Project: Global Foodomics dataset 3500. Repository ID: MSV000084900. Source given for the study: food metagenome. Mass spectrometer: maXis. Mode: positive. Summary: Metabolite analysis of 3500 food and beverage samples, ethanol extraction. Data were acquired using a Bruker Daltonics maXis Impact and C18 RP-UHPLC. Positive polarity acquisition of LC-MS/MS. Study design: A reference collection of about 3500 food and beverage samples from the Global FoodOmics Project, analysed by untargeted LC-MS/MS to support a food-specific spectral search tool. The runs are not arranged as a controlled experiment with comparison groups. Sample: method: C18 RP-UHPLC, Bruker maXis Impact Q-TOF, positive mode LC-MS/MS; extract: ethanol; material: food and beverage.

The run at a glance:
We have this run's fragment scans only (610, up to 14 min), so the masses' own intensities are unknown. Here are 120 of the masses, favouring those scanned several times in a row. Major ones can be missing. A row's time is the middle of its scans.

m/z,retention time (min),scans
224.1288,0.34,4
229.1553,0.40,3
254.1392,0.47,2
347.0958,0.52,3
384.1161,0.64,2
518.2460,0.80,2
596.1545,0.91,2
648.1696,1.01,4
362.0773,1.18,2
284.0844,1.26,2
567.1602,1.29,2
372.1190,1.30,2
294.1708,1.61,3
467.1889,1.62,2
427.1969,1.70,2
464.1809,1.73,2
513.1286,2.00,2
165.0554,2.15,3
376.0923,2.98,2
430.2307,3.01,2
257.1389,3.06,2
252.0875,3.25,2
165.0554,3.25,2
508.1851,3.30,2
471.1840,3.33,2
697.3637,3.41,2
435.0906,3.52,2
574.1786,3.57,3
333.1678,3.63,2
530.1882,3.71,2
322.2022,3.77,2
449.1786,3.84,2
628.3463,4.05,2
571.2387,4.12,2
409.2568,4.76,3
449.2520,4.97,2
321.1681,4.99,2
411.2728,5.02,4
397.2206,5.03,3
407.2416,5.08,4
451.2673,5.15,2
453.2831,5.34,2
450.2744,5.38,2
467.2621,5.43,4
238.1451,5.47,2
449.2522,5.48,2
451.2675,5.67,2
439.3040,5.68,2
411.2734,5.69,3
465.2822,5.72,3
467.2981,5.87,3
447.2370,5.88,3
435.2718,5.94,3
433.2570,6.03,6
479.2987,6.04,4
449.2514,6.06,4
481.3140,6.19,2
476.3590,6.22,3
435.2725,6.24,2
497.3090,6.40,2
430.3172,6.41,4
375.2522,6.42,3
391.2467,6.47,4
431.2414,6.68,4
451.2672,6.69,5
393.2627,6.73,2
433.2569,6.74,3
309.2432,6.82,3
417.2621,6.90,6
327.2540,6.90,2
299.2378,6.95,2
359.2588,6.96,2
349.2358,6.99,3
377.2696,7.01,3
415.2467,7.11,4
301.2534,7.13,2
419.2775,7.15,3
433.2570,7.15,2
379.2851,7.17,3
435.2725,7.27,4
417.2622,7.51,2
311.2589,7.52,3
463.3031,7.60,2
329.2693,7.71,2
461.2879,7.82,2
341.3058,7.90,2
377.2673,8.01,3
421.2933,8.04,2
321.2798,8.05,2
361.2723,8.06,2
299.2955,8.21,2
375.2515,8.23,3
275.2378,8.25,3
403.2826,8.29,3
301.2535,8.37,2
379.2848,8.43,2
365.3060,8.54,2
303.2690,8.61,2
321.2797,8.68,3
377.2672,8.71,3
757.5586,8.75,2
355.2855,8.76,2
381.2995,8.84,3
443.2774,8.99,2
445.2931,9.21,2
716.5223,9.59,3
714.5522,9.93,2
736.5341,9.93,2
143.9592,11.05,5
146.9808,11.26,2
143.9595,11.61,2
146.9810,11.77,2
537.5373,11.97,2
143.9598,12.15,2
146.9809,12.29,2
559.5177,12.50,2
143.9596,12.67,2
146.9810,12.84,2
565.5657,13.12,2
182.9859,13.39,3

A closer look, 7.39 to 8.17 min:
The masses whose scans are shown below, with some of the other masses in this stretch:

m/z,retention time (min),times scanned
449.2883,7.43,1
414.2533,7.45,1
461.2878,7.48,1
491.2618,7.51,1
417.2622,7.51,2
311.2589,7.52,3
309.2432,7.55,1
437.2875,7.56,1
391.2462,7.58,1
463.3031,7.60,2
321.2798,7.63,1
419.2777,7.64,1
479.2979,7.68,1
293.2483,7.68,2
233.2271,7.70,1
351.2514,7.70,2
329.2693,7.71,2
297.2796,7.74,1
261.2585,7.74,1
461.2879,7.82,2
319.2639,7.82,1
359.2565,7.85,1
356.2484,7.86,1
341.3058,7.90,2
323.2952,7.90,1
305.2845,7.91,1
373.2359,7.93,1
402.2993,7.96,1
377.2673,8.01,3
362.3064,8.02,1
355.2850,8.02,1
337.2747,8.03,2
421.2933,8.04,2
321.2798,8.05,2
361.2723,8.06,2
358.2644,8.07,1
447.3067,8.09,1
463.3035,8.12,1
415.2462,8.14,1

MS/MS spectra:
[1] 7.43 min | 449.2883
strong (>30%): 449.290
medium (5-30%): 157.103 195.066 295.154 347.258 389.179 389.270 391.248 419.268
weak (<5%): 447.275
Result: Ion formula probably C24H42NaO6+. Estimated probability 0.51.
Peak formulas, by exact mass: 195.066 C10H11O4+; 295.154 C14H24NaO5+; 391.248 C21H36NaO5+ (C3H6O lost); 449.290 C24H42NaO6+ (precursor)

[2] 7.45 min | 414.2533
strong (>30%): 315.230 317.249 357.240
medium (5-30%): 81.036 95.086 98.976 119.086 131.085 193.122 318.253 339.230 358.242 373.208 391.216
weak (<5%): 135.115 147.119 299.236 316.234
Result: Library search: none. No formula scored well. Small ions: 119.086 C9H11+, 95.086 C7H11+.

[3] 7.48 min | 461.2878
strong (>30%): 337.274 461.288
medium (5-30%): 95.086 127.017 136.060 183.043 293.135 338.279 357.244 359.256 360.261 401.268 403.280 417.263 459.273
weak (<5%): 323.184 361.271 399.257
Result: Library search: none. No formula scored well. Precursor loses C2H4O2 to 401.268. Small ions: 95.086 C7H11+.

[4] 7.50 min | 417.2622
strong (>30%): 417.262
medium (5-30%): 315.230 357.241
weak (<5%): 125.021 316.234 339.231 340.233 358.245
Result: C23H38NaO5+; most likely C23H38O5 as [M+Na]+. No structure assigned. Estimated probability 0.97.
Peak formulas, by exact mass: 315.230 C19H32NaO2+; 339.231 C21H32NaO2+ (C2H6O3 lost); 357.241 C21H34NaO3+ (C2H4O2 lost); 417.262 C23H38NaO5+ (precursor)

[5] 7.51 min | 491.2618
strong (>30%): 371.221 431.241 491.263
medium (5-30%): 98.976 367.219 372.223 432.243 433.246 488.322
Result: C25H40NaO8+; most likely C25H40O8 as [M+Na]+. No structure assigned. Estimated probability 0.94.
Peak formulas, by exact mass: 371.221 C21H32NaO4+; 431.241 C23H36NaO6+ (C2H4O2 lost); 491.263 C25H40NaO8+ (precursor)

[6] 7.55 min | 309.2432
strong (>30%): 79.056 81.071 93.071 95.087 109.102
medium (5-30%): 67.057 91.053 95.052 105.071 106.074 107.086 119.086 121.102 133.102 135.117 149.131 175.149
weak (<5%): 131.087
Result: Ion formula C19H33O3+; adduct and structure open. Estimated probability 1.00.
Peak formulas, by exact mass: 81.071 C6H9+; 93.071 C7H9+; 105.071 C8H9+; 107.086 C8H11+; 109.102 C8H13+; 119.086 C9H11+; 121.102 C9H13+; 131.087 C10H11+; 133.102 C10H13+; 135.117 C10H15+; 175.149 C13H19+
Candidates for C19H34O4 [M+H-H2O]+, with the chance of each: 11% Avocadyne Acetate, C#CCCCCCCCCCCCC(O)CC(O)COC(C)=O; 89% something else

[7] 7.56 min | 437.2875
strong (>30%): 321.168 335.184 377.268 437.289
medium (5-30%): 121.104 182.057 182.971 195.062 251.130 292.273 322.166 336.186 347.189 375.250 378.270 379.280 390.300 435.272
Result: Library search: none. Ranked ion formulas (unconfirmed): C20H41N2O8+, score 0.22. Precursor loses C2H4O2 to 377.268.

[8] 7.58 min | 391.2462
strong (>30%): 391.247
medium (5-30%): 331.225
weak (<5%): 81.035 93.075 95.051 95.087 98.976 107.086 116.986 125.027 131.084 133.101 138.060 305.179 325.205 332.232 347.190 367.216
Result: C21H36NaO5+; most likely C21H36O5 as [M+Na]+. No structure assigned. Estimated probability 0.94.
Peak formulas, by exact mass: 95.087 C7H11+; 107.086 C8H11+; 133.101 C10H13+; 331.225 C19H32NaO3+ (C2H4O2 lost); 391.247 C21H36NaO5+ (precursor)

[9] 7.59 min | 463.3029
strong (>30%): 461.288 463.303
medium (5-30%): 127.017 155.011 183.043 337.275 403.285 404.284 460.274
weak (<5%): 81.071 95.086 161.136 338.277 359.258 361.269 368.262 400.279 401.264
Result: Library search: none. No formula scored well. Small ions: 95.086 C7H11+, 81.071 C6H9+.

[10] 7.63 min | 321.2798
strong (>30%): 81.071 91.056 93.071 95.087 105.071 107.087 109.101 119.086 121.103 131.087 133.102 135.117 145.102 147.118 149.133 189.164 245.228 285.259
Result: C21H37O2+; most likely C21H36O2 as [M+H]+. No structure assigned. Estimated probability 0.73.
Peak formulas, by exact mass: 81.071 C6H9+; 91.056 C7H7+; 93.071 C7H9+; 105.071 C8H9+; 107.087 C8H11+; 109.101 C8H13+; 119.086 C9H11+; 121.103 C9H13+; 131.087 C10H11+; 133.102 C10H13+; 135.117 C10H15+; 145.102 C11H13+; 147.118 C11H15+; 149.133 C11H17+; 189.164 C14H21+; 245.228 C18H29+ (C3H8O2 lost); 285.259 C21H33+ (2 H2O lost)
Candidates for C21H36O2 [M+H]+, with the chance of each: 28% pregnanediol, CC(O)C1CCC2C3CCC4CC(O)CCC4(C)C3CCC12C; 5% bolasterone m, CC1CC2CC(O)CCC2(C)C2CCC3(C)C(CCC3(C)O)C12; 67% something else

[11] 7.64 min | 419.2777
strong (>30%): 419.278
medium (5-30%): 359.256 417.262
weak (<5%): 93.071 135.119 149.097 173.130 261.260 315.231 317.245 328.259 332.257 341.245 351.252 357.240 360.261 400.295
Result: C23H40NaO5+; most likely C23H40O5 as [M+Na]+. No structure assigned.

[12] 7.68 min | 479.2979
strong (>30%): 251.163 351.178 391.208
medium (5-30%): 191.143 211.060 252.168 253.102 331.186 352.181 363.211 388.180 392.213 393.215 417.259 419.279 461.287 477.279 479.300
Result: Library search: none. No formula scored well. Precursor loses H2O to 461.287, C2H4O2 to 419.279.

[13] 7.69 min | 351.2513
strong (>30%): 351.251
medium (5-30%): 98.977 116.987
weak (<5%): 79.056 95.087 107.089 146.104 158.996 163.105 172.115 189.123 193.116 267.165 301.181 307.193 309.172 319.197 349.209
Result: Ion formula C19H36NaO4+; adduct and structure open. Another ion of the same compound would help confirm this.

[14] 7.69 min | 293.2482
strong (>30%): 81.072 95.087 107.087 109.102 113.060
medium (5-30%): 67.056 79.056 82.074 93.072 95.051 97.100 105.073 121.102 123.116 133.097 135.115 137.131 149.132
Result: Ion formula C19H33O2+; adduct and structure open. This scan alone may not settle the call. Estimated probability 0.96.
Peak formulas, by exact mass: 95.051 C6H7O+; 95.087 C7H11+; 109.102 C8H13+; 113.060 C6H9O2+; 121.102 C9H13+

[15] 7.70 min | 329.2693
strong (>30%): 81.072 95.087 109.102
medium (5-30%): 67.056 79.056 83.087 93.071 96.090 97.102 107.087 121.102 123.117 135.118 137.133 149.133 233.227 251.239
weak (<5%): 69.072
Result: [M+H]+ of C19H36O4; a weak lead is Avocadene 1-acetate, C=CCCCCCCCCCCCC(O)CC(O)COC(C)=O or something close to it. Estimated probability 0.67. Class: Fatty Acyls.
Peak formulas, by exact mass: 93.071 C7H9+; 95.087 C7H11+; 97.102 C7H13+; 107.087 C8H11+; 109.102 C8H13+; 121.102 C9H13+; 123.117 C9H15+; 135.118 C10H15+; 137.133 C10H17+; 149.133 C11H17+; 233.227 C17H29+; 251.239 C17H31O+ (C2H6O3 lost)

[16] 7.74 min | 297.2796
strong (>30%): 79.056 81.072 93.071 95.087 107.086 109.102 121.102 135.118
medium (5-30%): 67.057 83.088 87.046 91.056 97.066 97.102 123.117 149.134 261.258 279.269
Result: C19H37O2+; most likely C19H36O2 as [M+H]+. No structure assigned. Estimated probability 0.76.
Peak formulas, by exact mass: 95.087 C7H11+; 97.102 C7H13+; 107.086 C8H11+; 109.102 C8H13+; 121.102 C9H13+; 123.117 C9H15+; 135.118 C10H15+; 149.134 C11H17+; 279.269 C19H35O+ (H2O lost)

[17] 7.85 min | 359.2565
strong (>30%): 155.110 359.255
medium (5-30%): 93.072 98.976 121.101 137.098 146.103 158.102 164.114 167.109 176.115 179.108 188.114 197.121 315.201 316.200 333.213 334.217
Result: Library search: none. No formula scored well. Small ions: 121.101 C9H13+.

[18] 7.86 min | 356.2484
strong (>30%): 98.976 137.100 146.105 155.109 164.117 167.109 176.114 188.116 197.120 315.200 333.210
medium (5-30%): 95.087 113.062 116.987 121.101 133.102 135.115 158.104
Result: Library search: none. No formula scored well. Small ions: 133.102 C10H13+, 95.087 C7H11+.

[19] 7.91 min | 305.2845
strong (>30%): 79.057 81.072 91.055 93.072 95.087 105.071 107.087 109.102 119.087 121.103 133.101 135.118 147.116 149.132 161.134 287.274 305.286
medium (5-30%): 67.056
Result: Tentatively the lipid FA 21:2 (C21H38O2, [M+H-H2O]+). Estimated probability 0.57.
Peak formulas, by exact mass: 91.055 C7H7+; 105.071 C8H9+; 107.087 C8H11+; 109.102 C8H13+; 119.087 C9H11+; 121.103 C9H13+; 133.101 C10H13+; 135.118 C10H15+; 161.134 C12H17+; 287.274 C21H35+ (H2O lost); 305.286 C21H37O+ (precursor)

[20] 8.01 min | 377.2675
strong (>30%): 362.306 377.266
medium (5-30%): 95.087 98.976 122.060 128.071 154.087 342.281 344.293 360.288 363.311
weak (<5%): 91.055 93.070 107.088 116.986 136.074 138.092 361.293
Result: Ion formula C21H38NaO4+; adduct and structure open. Another ion of the same compound would help confirm this. Some main peaks are unassigned, so the spectrum may be mixed.

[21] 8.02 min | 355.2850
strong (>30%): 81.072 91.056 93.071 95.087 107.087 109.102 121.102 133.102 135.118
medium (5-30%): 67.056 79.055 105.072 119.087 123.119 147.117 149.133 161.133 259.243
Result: C21H39O4+; most likely C21H38O4 as [M+H]+. No structure assigned. Estimated probability 0.73.
Peak formulas, by exact mass: 79.055 C6H7+; 93.071 C7H9+; 95.087 C7H11+; 107.087 C8H11+; 109.102 C8H13+; 121.102 C9H13+; 133.102 C10H13+; 135.118 C10H15+; 147.117 C11H15+; 149.133 C11H17+; 161.133 C12H17+; 259.243 C19H31+

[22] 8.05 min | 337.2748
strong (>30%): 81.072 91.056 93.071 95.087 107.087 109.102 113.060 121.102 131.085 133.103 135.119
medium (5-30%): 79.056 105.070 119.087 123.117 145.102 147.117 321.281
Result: Appears at about the same time as scan 21, and the two masses fit one molecule, C21H38O4, as [M+H]+ there and [M+H-H2O]+ here. That would make the ion C21H37O3+.
Peak formulas, by exact mass: 93.071 C7H9+; 105.070 C8H9+; 107.087 C8H11+; 109.102 C8H13+; 113.060 C6H9O2+; 119.087 C9H11+; 121.102 C9H13+; 123.117 C9H15+; 133.103 C10H13+; 145.102 C11H13+

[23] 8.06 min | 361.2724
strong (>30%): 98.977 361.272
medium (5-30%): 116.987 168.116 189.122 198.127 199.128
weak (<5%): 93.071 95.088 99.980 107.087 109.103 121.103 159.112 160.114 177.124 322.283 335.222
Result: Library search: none. No formula scored well. Small ions: 160.114 C11H14N+, 93.071 C7H9+.

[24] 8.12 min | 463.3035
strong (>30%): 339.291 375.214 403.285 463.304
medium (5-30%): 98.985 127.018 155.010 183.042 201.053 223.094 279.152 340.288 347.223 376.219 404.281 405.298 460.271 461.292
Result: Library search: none. Ranked ion formulas (unconfirmed): C22H43N2O8+, score 0.20. Precursor loses C2H4O2 to 403.285.

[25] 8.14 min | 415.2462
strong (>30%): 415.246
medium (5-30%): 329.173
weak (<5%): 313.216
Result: C23H36NaO5+; most likely C23H36O5 as [M+Na]+. No structure assigned. This scan alone may not settle the call. Estimated probability 0.86.
Peak formulas, by exact mass: 329.173 C18H26NaO4+ (C5H10O lost); 415.246 C23H36NaO5+ (precursor)

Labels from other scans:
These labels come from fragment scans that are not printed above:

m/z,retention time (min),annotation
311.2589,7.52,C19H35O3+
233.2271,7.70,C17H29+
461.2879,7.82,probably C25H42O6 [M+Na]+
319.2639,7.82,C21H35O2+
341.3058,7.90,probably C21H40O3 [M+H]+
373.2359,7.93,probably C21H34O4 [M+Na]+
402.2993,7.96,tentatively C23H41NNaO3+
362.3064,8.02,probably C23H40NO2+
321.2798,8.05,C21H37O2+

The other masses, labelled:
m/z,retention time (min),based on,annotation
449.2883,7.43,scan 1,tentatively C24H42NaO6+
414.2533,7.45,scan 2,no label
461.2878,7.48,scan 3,no label
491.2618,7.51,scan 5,probably C25H40O8 [M+Na]+
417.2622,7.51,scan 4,probably C23H38O5 [M+Na]+
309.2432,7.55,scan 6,C19H33O3+
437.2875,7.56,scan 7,no label
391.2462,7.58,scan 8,probably C21H36O5 [M+Na]+
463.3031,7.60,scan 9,no label
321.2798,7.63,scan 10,probably C21H36O2 [M+H]+
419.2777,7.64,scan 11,probably C23H40O5 [M+Na]+
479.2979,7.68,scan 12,no label
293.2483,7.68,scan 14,probably C19H33O2+
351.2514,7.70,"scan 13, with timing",probably [M+Na]+ of the molecule that gives 329.2693 (tentatively Avocadene 1-acetate or an isomer)
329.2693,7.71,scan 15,"tentatively Avocadene 1-acetate or an isomer, C19H36O4 [M+H]+"
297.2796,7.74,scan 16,probably C19H36O2 [M+H]+
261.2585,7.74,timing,probably [M+H-2H2O]+ of the molecule that gives 297.2796 (C19H36O2)
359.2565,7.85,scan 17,no label
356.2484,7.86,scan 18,no label
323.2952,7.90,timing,probably [M+H]+ of the molecule that gives 305.2845 (tentatively FA 21:2)
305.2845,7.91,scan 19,"tentatively FA 21:2, C21H38O2 [M+H-H2O]+"
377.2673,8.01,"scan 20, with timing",probably [M+Na]+ of the molecule that gives 355.2850 (C21H38O4)
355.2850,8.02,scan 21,probably C21H38O4 [M+H]+
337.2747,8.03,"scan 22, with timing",probably [M+H-H2O]+ of the molecule that gives 355.2850 (C21H38O4)
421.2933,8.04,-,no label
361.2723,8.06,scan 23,no label
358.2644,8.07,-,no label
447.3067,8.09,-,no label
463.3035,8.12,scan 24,no label
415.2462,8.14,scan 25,probably C23H36O5 [M+Na]+

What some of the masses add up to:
- At 7.71 min, 2 masses probably come from one molecule, tentatively Avocadene 1-acetate or an isomer (C19H36O4): 329.2693 [M+H]+ and 351.2514 [M+Na]+.
- At 7.74 min, 2 masses probably come from one molecule, C19H36O2: 297.2796 [M+H]+ and 261.2585 [M+H-2H2O]+.
- At 7.91 min, 2 masses probably come from one molecule, tentatively FA 21:2 (C21H38O2): 305.2845 [M+H-H2O]+ and 323.2952 [M+H]+.
- At 8.02 min, 3 masses probably come from one molecule, C21H38O4: 355.2850 [M+H]+, 377.2673 [M+Na]+ and 337.2747 [M+H-H2O]+.